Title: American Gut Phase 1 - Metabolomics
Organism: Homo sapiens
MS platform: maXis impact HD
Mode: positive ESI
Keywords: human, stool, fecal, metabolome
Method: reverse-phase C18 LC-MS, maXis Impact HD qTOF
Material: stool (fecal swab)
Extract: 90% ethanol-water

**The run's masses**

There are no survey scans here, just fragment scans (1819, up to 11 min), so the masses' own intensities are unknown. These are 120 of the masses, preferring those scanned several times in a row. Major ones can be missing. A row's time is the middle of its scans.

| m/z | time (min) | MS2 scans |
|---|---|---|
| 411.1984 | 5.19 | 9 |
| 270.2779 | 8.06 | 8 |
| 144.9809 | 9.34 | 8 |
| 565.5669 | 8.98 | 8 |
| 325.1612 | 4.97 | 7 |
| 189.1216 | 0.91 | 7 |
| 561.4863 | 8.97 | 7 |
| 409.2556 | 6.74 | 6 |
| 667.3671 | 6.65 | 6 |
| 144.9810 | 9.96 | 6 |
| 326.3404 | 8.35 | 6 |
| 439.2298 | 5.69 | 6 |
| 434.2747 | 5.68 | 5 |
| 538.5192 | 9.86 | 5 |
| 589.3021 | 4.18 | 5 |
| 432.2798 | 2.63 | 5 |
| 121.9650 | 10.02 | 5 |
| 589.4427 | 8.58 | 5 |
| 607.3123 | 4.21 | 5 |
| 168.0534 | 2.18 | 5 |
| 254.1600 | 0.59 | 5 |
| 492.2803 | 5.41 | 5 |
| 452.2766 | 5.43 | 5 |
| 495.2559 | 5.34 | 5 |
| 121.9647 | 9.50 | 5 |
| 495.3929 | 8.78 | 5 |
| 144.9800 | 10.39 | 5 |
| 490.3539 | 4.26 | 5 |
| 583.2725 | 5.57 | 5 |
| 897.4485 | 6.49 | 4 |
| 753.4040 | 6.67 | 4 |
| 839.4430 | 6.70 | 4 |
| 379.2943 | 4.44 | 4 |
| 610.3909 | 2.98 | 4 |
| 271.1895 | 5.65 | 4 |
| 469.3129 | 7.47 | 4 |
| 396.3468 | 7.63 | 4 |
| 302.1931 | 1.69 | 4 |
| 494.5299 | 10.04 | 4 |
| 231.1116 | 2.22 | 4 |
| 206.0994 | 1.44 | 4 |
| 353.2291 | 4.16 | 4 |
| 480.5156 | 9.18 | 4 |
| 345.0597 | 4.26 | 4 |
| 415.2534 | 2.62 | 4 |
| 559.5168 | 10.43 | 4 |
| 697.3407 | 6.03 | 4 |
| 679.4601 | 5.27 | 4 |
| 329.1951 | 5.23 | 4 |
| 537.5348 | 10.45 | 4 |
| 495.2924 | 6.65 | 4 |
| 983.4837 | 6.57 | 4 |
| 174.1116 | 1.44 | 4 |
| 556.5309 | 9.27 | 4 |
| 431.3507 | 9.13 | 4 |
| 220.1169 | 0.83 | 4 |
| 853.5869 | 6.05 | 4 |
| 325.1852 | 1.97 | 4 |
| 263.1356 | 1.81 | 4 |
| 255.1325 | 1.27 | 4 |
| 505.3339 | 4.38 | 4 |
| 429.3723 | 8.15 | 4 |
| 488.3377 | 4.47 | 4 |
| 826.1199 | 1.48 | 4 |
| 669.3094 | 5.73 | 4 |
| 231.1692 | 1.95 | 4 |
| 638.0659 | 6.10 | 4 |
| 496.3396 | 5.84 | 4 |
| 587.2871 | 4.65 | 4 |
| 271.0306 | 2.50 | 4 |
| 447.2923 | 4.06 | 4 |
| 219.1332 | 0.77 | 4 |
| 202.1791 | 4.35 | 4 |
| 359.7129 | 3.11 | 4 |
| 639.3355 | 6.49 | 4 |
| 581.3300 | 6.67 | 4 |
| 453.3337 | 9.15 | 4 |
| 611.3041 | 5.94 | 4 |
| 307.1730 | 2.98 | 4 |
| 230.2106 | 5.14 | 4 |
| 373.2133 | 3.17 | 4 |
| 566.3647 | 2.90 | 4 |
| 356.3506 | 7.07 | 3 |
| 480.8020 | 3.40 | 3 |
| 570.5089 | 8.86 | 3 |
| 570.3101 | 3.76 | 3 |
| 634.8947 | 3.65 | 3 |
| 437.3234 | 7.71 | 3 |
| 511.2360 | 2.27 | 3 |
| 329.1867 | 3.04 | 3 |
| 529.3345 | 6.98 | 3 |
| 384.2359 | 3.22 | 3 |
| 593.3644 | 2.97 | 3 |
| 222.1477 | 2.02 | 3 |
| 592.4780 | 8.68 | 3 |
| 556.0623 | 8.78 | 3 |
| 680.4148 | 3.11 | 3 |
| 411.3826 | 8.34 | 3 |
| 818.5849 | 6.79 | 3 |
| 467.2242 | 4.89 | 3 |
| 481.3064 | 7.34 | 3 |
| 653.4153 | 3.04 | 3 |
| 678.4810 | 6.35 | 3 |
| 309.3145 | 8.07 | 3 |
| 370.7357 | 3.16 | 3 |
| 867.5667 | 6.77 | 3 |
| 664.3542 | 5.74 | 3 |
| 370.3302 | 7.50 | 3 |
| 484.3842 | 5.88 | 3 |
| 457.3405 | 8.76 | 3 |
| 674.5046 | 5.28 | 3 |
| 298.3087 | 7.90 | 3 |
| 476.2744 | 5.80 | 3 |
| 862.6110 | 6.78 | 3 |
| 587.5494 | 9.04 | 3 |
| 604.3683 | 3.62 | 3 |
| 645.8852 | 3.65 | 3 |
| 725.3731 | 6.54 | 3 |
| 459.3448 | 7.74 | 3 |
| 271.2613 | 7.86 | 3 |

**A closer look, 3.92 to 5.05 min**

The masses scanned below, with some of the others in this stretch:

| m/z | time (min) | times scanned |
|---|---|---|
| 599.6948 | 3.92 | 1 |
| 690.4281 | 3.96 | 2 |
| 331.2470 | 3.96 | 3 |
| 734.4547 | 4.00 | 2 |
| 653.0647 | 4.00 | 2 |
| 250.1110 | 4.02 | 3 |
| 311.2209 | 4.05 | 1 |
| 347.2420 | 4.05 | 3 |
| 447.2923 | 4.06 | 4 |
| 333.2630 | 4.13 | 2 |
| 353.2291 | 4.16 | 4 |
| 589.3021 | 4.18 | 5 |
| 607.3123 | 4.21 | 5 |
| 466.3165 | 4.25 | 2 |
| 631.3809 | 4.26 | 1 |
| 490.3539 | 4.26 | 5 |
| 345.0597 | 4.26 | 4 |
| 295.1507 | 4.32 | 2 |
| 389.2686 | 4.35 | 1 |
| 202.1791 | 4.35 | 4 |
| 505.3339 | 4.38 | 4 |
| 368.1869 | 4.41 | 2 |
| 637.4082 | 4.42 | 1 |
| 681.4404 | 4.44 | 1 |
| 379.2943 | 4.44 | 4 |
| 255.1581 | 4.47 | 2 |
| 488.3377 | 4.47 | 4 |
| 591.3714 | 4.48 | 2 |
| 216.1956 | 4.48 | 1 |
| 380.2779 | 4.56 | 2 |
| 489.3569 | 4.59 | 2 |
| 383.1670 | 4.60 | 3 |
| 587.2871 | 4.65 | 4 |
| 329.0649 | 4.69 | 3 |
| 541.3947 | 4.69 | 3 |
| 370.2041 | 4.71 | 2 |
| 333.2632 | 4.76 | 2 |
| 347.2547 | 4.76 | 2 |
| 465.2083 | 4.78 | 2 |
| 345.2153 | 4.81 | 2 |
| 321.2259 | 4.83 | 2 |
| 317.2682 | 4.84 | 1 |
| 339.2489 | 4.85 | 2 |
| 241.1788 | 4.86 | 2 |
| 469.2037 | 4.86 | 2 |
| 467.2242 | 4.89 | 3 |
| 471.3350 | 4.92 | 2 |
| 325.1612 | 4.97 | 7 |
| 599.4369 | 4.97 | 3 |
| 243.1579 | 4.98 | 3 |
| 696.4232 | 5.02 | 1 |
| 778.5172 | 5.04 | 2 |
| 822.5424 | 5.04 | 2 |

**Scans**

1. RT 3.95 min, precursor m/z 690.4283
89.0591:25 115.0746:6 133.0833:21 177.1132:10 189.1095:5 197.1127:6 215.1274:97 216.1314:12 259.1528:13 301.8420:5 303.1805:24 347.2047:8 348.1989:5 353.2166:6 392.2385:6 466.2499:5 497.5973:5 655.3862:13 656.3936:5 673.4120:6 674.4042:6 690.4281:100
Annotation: Tentative composition C31H64NO15+. A better scan would help confirm this.
Peaks: m/z 690.4281 C31H64NO15+ (precursor); m/z 655.3862 C31H59O14+ (H2O + NH3 lost); m/z 353.2166 C16H33O8+; m/z 348.1989 C16H30NO7+; m/z 347.2047 C17H31O7+; m/z 259.1528 C13H23O5+; m/z 215.1274 C11H19O4+; m/z 115.0746 C6H11O2+; m/z 89.0591 C4H9O2+

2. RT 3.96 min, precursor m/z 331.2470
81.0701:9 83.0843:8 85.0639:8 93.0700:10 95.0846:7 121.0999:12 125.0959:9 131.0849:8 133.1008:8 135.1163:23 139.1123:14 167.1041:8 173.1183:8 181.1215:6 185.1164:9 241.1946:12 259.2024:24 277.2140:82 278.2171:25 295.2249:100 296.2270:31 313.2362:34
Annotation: Tentative composition C18H35O5+. A better scan would help confirm this.
Peaks: m/z 313.2362 C18H33O4+ (H2O lost); m/z 295.2249 C18H31O3+ (2 H2O lost); m/z 277.2140 C18H29O2+ (3 H2O lost); m/z 259.2024 C18H27O+; m/z 241.1946 C18H25+; m/z 185.1164 C10H17O3+; m/z 181.1215 C11H17O2+; m/z 135.1163 C10H15+; m/z 133.1008 C10H13+; m/z 131.0849 C10H11+; m/z 125.0959 C8H13O+; m/z 121.0999 C9H13+; m/z 95.0846 C7H11+; m/z 93.0700 C7H9+; m/z 85.0639 C5H9O+; m/z 83.0843 C6H11+; m/z 81.0701 C6H9+

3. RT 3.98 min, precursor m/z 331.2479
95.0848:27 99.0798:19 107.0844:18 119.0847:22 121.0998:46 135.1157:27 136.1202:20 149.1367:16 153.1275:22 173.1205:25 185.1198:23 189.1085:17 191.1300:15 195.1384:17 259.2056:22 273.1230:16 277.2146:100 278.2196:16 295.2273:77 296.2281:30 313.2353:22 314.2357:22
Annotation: The ion is C18H35O5+. Likely class: Fatty Acyls.
Peaks: m/z 313.2353 C18H33O4+ (H2O lost); m/z 295.2273 C18H31O3+ (2 H2O lost); m/z 277.2146 C18H29O2+ (3 H2O lost); m/z 259.2056 C18H27O+; m/z 153.1275 C10H17O+; m/z 135.1157 C10H15+; m/z 121.0998 C9H13+; m/z 119.0847 C9H11+; m/z 107.0844 C8H11+; m/z 99.0798 C6H11O+; m/z 95.0848 C7H11+

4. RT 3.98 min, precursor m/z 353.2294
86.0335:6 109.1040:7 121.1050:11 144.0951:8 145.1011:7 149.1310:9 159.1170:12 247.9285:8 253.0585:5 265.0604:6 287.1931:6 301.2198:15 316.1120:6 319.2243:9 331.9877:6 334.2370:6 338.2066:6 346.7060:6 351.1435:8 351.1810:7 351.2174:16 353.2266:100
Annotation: Tentative composition C18H34NaO5+. Another ion of the same compound would help confirm this.

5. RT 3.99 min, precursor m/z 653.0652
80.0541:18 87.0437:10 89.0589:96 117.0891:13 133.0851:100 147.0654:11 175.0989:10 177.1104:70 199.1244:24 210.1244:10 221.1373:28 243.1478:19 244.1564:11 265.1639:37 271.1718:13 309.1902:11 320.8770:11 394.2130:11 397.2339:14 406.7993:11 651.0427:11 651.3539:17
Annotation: Small ions: 89.0589 C4H9O2+, 87.0437 C4H7O2+. Often a marker: 89.0589 (polyethylene glycol unit); isomers are possible. No confident formula. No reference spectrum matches.

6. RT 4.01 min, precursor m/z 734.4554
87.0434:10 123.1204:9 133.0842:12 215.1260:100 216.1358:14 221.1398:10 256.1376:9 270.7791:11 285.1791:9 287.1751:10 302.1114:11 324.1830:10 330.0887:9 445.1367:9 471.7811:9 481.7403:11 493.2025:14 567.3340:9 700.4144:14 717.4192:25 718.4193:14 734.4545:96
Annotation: C33H68NO16+; most likely C33H64O16 as [M+NH4]+. No structure assigned. A better scan would help confirm this.
Peaks: m/z 734.4545 C33H68NO16+ (precursor); m/z 718.4193 C32H64NO16+ (CH4 lost); m/z 717.4192 C33H65O16+ (NH3 lost); m/z 302.1114 C17H18O5+•; m/z 256.1376 C9H22NO7+; m/z 221.1398 C13H19NO2+•; m/z 216.1358 C14H18NO+; m/z 215.1260 C11H19O4+; m/z 133.0842 C6H13O3+; m/z 87.0434 C4H7O2+
Chance of each structure for C33H64O16 [M+NH4]+: O=C(O)CCCCCCCC(=O)OCCOCCOCCOCCOCCOCCOCCOCCOCCOCCOCCOCCO (in silico) (16%); something else (84%)

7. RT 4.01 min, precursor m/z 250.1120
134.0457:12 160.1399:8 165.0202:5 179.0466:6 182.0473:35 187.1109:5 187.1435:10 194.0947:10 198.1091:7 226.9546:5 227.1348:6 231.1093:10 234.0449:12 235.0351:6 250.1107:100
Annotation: Tentative composition C11H16N5S+. A better scan would help confirm this.

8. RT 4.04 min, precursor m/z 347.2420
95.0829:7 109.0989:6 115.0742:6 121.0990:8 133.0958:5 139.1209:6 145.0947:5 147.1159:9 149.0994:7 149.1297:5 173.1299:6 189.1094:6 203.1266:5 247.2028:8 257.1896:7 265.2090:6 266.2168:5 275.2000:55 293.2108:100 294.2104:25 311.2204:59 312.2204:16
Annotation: C18H35O6+; most likely C18H34O6 as [M+H]+. No structure assigned. Likely class: Fatty Acyls.
Peaks: m/z 311.2204 C18H31O4+ (2 H2O lost); m/z 293.2108 C18H29O3+ (3 H2O lost); m/z 275.2000 C18H27O2+; m/z 257.1896 C18H25O+; m/z 247.2028 C17H27O+; m/z 203.1266 C10H19O4+; m/z 147.1159 C11H15+; m/z 115.0742 C6H11O2+
Chance of each structure for C18H34O6 [M+H]+: Phloionic acid, O=C(O)CCCCCCCC(O)C(O)CCCCCCCC(=O)O (46%); 13-(2,3-dihydroxycyclopentyl)-6,7-dihydroxytridecanoic acid, O=C(O)CCCCC(O)C(O)CCCCCCC1CCC(O)C1O (3%); something else (51%)

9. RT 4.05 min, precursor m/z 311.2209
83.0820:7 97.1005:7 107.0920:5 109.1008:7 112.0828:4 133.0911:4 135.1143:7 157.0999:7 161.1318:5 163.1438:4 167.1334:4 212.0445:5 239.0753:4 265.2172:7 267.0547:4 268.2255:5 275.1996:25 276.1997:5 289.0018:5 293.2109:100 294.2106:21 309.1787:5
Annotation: Appears at about the same time as scan 8, and the two masses fit one molecule, C18H34O6, as [M+H]+ there and [M+H-2H2O]+ here. The ion is then C18H31O4+.
Peaks: m/z 293.2109 C18H29O3+ (H2O lost); m/z 275.1996 C18H27O2+ (2 H2O lost); m/z 161.1318 C12H17+; m/z 157.0999 C12H13+; m/z 109.1008 C8H13+; m/z 97.1005 C7H13+

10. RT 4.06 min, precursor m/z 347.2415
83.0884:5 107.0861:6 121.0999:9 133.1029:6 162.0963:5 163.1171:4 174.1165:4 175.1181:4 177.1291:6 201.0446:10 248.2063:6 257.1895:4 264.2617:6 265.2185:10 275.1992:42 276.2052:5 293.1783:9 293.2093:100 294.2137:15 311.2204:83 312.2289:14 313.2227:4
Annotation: C18H35O6+; most likely C18H34O6 as [M+H]+. No structure assigned. Likely class: Fatty Acyls.
Peaks: m/z 311.2204 C18H31O4+ (2 H2O lost); m/z 293.2093 C18H29O3+ (3 H2O lost); m/z 275.1992 C18H27O2+; m/z 257.1895 C18H25O+; m/z 121.0999 C9H13+; m/z 107.0861 C8H11+
Chance of each structure for C18H34O6 [M+H]+: Phloionic acid, O=C(O)CCCCCCCC(O)C(O)CCCCCCCC(=O)O (46%); 13-(2,3-dihydroxycyclopentyl)-6,7-dihydroxytridecanoic acid, O=C(O)CCCCC(O)C(O)CCCCCCC1CCC(O)C1O (3%); something else (51%)

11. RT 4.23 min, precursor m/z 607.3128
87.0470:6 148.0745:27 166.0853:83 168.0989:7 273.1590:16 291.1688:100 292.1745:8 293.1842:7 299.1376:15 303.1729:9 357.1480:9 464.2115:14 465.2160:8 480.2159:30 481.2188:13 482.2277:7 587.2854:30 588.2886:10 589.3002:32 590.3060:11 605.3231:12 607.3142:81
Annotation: C33H43N4O7+; most likely C33H42N4O7 as [M+H]+. No structure assigned. Likely class: Tetrapyrroles and derivatives.
Peaks: m/z 607.3142 C33H43N4O7+ (precursor); m/z 589.3002 C33H41N4O6+ (H2O lost); m/z 480.2159 C31H30NO4+; m/z 465.2160 C30H29N2O3+; m/z 357.1480 C24H21O3+; m/z 303.1729 C22H23O+; m/z 299.1376 C17H19N2O3+; m/z 293.1842 C16H25N2O3+; m/z 291.1688 C16H23N2O3+; m/z 273.1590 C16H21N2O2+; m/z 166.0853 C9H12NO2+; m/z 148.0745 C9H10NO+

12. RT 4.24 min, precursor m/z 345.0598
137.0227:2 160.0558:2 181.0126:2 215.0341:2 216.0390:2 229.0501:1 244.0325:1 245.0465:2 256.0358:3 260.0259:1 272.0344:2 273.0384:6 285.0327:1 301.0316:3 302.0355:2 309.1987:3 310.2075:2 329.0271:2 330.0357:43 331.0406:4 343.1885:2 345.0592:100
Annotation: C17H13O8+; most likely C17H12O8 as [M+H]+. No structure assigned. Likely class: Flavonoids.
Peaks: m/z 345.0592 C17H13O8+ (precursor); m/z 330.0357 C16H10O8+•; m/z 329.0271 C16H9O8+ (CH4 lost); m/z 301.0316 C15H9O7+ (C2H4O lost); m/z 273.0384 C14H9O6+ (C3H4O2 lost); m/z 215.0341 C12H7O4+; m/z 137.0227 C7H5O3+
Chance of each structure for C17H12O8 [M+H]+: 5,3',4'-Trihydroxy-3-methoxy-6,7-methylenedioxyflavone, COc1c(-c2ccc(O)c(O)c2)oc2cc3c(c(O)c2c1=O)OCO3 (48%); Wharangin, COc1c(-c2ccc(O)c(O)c2)oc2c3c(cc(O)c2c1=O)OCO3 (6%); something else (46%)

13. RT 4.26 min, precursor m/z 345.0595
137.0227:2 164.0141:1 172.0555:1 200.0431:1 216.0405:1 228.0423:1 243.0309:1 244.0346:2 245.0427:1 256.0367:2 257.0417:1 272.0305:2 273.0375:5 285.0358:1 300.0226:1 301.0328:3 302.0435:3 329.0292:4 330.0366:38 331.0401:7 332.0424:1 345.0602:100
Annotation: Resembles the [M+H]+ spectrum of 3-O-methylquercetin (COc1c(-c2ccc(O)c(O)c2)oc2cc(O)cc(O)c2c1=O, m/z 317.0656); the precursor differs by +CO. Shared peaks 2, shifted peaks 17. That gives C17H12O8 ([M+H]+). The link is tentative.
Peaks: m/z 345.0602 C17H13O8+ (precursor); m/z 330.0366 C16H10O8+•; m/z 329.0292 C16H9O8+ (CH4 lost); m/z 301.0328 C15H9O7+ (C2H4O lost); m/z 285.0358 C15H9O6+ (C2H4O2 lost); m/z 273.0375 C14H9O6+ (C3H4O2 lost); m/z 245.0427 C13H9O5+; m/z 137.0227 C7H5O3+

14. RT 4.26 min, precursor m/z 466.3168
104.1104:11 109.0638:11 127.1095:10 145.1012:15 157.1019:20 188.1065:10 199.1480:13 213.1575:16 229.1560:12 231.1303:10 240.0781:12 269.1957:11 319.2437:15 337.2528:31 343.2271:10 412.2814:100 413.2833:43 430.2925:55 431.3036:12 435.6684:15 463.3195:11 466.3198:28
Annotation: glycocholic acid, CC(CCC(=O)NCC(=O)O)C1CCC2C3C(O)CC4CC(O)CCC4(C)C3CC(O)C12C or a close isomer (C26H43NO6, [M+H]+). Likely class: Steroids and steroid derivatives.
Peaks: m/z 431.3036 C26H41NO4+•; m/z 430.2925 C26H40NO4+ (2 H2O lost); m/z 412.2814 C26H38NO3+ (3 H2O lost); m/z 337.2528 C24H33O+; m/z 319.2437 C17H35O5+; m/z 229.1560 C16H21O+; m/z 199.1480 C15H19+; m/z 188.1065 C12H14NO+; m/z 145.1012 C11H13+; m/z 109.0638 C7H9O+
Chance of each structure for C26H43NO6 [M+H]+: glycocholic acid, CC(CCC(=O)NCC(=O)O)C1CCC2C3C(O)CC4CC(O)CCC4(C)C3CC(O)C12C (46%); CC(CCC(=O)NCC(=O)O)C1CCC2C3(O)CCC4CC(O)CCC4(C)C3CC(O)C12C (11%); glycohyocholic acid, CC(CCC(=O)NCC(=O)O)C1CCC2C3C(O)C(O)C4CC(O)CCC4(C)C3CCC12C (9%); CC(CCC(=O)O)C1CCC2C3C(O)CC4CC(O)CC(C(=O)CN)C4(C)C3CC(O)C12C (5%); CC(CCC(=O)NCC(=O)O)C1CCC2C3CC(O)C4C(O)CCCC4(C)C3CC(O)C12C (4%); something else (25%)

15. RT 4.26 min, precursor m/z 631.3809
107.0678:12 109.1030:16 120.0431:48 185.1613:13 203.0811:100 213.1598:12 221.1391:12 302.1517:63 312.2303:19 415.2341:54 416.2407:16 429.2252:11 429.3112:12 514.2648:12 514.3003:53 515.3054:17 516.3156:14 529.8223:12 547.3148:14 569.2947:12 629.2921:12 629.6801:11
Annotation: No confident formula. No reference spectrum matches.

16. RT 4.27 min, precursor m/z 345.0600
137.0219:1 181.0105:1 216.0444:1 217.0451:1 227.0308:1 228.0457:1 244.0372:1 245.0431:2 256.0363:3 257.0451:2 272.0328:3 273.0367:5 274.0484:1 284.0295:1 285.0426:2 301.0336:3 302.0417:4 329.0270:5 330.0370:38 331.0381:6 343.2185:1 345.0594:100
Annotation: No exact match. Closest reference: Azaleatin, COc1cc(O)cc2oc(-c3ccc(O)c(O)c3)c(O)c(=O)c12 ([M+H]+ 317.0656), shifted by +27.9949 (+CO). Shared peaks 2, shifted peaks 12. Formula C17H12O8, [M+H]+. The link is tentative.
Peaks: m/z 345.0594 C17H13O8+ (precursor); m/z 330.0370 C16H10O8+•; m/z 329.0270 C16H9O8+ (CH4 lost); m/z 301.0336 C15H9O7+ (C2H4O lost); m/z 273.0367 C14H9O6+ (C3H4O2 lost); m/z 245.0431 C13H9O5+; m/z 137.0219 C7H5O3+

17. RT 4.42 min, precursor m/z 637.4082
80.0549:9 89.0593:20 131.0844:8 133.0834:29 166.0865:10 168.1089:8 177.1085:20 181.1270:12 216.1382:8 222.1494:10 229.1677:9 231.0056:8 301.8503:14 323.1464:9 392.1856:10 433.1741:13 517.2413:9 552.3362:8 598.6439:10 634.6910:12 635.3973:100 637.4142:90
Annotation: Small ions: 166.0865 C9H12NO2+, 131.0844 C10H11+, 89.0593 C4H9O2+. Often a marker: 89.0593 (polyethylene glycol unit); isomers are possible. No confident formula. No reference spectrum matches.

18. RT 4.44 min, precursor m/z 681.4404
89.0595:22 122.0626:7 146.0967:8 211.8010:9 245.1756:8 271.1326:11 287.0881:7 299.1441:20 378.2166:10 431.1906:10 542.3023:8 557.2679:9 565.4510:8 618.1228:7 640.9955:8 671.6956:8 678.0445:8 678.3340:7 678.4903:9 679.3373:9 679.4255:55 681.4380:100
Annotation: Small ions: 146.0967 C10H12N+, 89.0595 C4H9O2+. Often a marker: 89.0595 (polyethylene glycol unit); isomers are possible. No confident formula. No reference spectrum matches.

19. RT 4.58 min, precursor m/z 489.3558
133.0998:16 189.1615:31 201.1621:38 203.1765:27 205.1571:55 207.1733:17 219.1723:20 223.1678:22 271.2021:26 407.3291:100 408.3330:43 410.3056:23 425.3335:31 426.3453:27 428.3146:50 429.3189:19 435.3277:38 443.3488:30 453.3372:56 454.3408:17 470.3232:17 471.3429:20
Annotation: C30H49O5+; most likely C30H48O5 as [M+H]+. No structure assigned. Likely class: Prenol lipids.
Peaks: m/z 471.3429 C30H47O4+ (H2O lost); m/z 453.3372 C30H45O3+ (2 H2O lost); m/z 443.3488 C29H47O3+ (CH2O2 lost); m/z 426.3453 C29H46O2+•; m/z 407.3291 C29H43O+; m/z 271.2021 C19H27O+; m/z 223.1678 C14H23O2+; m/z 219.1723 C15H23O+; m/z 207.1733 C14H23O+; m/z 205.1571 C14H21O+; m/z 201.1621 C15H21+; m/z 189.1615 C14H21+; m/z 133.0998 C10H13+
Chance of each structure for C30H48O5 [M+H]+: euscaphic acid, CC1CCC2(C(=O)O)CCC3(C)C(=CCC4C5(C)CC(O)C(O)C(C)(C)C5CCC43C)C2C1(C)O (8%); bayogenin, CC1(C)CCC2(C(=O)O)CCC3(C)C(=CCC4C5(C)CC(O)C(O)C(C)(CO)C5CCC43C)C2C1 (6%); Asiatic Acid, CC1CCC2(C(=O)O)CCC3(C)C(=CCC4C5(C)CC(O)C(O)C(C)(CO)C5CCC43C)C2C1C (6%); Madasiatic acid, CC1CCC2(C(=O)O)CCC3(C)C(=CCC4C5(C)CC(O)C(O)C(C)(C)C5C(O)CC43C)C2C1C (6%); something else (74%)

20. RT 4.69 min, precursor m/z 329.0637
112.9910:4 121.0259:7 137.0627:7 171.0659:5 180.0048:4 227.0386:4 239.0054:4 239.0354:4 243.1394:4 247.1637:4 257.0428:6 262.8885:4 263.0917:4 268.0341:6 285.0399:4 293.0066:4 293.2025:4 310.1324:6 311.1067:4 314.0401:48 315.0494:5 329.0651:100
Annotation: Tentative composition C17H13O7+. A better scan would help confirm this.
Peaks: m/z 329.0651 C17H13O7+ (precursor); m/z 315.0494 C16H11O7+ (CH2 lost); m/z 314.0401 C16H10O7+•; m/z 285.0399 C15H9O6+ (C2H4O lost); m/z 268.0341 C15H8O5+•; m/z 257.0428 C14H9O5+ (C3H4O2 lost)

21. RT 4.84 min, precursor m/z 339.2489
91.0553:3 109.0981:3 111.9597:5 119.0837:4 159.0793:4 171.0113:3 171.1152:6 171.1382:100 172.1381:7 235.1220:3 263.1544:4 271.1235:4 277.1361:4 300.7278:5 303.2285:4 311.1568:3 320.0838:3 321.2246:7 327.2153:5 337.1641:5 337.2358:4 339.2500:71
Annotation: The ion is C18H36NaO4+. Another ion of the same compound would help confirm this.
Peaks: m/z 339.2500 C18H36NaO4+ (precursor); m/z 171.1382 C10H19O2+

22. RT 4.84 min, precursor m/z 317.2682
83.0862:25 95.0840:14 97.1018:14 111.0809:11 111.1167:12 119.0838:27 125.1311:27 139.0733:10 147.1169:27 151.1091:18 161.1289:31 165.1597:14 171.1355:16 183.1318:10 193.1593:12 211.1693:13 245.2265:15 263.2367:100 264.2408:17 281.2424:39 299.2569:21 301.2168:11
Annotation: The ion is C18H37O4+.
Peaks: m/z 299.2569 C18H35O3+ (H2O lost); m/z 263.2367 C18H31O+ (3 H2O lost); m/z 245.2265 C18H29+; m/z 147.1169 C11H15+; m/z 139.0733 C8H11O2+; m/z 125.1311 C9H17+; m/z 119.0838 C9H11+; m/z 111.1167 C8H15+; m/z 111.0809 C7H11O+; m/z 97.1018 C7H13+; m/z 95.0840 C7H11+; m/z 83.0862 C6H11+
Chance of each structure for C18H36O4 [M+H]+: 9,10-Dihydroxystearic acid, CCCCCCCCC(O)C(O)CCCCCCCC(=O)O (22%); 12,18-dihydroxyoctadecanoate, O=C(O)CCCCCCCCCCC(O)CCCCCCO (7%); 12,15-dihydroxyoctadecanoic acid, CCCC(O)CCC(O)CCCCCCCCCCC(=O)O (6%); 15,16-Dihydroxyoctadecanoic acid, CCC(O)C(O)CCCCCCCCCCCCCC(=O)O (5%); 9,12-dihydroxy stearic acid, CCCCCCC(O)CCC(O)CCCCCCCC(=O)O (4%); something else (56%)

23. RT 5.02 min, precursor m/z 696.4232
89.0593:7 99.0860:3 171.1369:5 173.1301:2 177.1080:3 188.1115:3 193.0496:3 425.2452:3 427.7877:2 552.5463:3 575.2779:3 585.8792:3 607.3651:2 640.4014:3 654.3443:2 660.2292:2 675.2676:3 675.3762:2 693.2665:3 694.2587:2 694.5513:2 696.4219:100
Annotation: Small ions: 89.0593 C4H9O2+. Often a marker: 89.0593 (polyethylene glycol unit); isomers are possible. No confident formula. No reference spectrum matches.

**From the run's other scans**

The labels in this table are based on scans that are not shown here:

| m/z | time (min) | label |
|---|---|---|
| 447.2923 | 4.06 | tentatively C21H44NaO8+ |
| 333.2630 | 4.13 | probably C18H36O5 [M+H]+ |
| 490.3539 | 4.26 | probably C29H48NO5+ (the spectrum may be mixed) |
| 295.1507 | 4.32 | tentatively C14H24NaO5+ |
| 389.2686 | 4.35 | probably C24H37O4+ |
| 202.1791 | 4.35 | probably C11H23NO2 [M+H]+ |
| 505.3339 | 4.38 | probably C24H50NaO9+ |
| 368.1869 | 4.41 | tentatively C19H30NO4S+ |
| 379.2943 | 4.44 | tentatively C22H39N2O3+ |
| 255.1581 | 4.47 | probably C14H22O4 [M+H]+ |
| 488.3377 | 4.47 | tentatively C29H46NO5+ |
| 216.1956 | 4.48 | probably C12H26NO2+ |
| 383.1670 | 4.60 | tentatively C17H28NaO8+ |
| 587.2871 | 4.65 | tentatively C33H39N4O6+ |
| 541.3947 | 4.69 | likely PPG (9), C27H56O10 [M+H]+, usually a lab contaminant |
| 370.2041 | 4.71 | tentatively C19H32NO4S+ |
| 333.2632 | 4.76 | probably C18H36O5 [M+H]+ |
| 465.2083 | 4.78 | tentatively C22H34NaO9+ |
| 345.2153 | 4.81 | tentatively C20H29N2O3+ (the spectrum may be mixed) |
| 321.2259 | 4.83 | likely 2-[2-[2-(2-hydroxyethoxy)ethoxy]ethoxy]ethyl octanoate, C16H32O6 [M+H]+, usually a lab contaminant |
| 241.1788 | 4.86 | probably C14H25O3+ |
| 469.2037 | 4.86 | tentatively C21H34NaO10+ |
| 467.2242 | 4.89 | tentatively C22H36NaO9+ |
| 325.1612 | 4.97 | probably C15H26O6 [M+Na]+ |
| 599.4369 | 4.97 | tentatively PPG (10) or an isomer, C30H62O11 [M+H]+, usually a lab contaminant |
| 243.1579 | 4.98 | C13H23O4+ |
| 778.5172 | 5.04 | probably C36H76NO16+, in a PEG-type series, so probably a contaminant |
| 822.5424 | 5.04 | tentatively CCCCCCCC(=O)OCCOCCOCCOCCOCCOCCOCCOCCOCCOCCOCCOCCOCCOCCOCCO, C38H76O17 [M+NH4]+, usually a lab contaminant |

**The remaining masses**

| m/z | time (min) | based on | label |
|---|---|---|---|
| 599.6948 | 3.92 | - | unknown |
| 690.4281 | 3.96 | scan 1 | tentatively C31H64NO15+ |
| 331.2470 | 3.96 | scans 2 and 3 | tentatively C18H35O5+ |
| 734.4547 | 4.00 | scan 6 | probably C33H64O16 [M+NH4]+ |
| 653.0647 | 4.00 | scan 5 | unknown |
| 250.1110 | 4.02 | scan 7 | tentatively C11H16N5S+ |
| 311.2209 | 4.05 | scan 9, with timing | probably [M+H-2H2O]+ of the molecule that gives 347.2420 (C18H34O6) |
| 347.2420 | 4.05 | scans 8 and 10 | probably C18H34O6 [M+H]+ |
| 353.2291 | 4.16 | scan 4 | tentatively C18H34NaO5+ |
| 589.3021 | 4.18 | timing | probably [M+H-H2O]+ of the molecule that gives 607.3123 (C33H42N4O7) |
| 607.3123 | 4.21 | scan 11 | probably C33H42N4O7 [M+H]+ |
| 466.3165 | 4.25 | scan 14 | glycocholic acid or an isomer, C26H43NO6 [M+H]+ |
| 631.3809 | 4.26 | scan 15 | unknown |
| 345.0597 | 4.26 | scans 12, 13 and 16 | probably C17H12O8 [M+H]+ |
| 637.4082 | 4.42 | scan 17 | unknown |
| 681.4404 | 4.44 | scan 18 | unknown |
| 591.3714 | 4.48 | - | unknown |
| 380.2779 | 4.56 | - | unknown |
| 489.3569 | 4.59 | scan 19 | probably C30H48O5 [M+H]+ |
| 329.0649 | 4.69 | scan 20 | tentatively C17H13O7+ |
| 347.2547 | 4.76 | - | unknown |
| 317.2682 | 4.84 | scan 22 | C18H37O4+ |
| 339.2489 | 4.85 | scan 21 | probably C18H36NaO4+ |
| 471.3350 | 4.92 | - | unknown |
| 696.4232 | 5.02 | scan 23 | unknown |

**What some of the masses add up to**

- At 4.05 min, 2 masses probably come from one molecule, C18H34O6: 347.2420 [M+H]+ and 311.2209 [M+H-2H2O]+.
- At 4.21 min, 2 masses probably come from one molecule, C33H42N4O7: 607.3123 [M+H]+ and 589.3021 [M+H-H2O]+.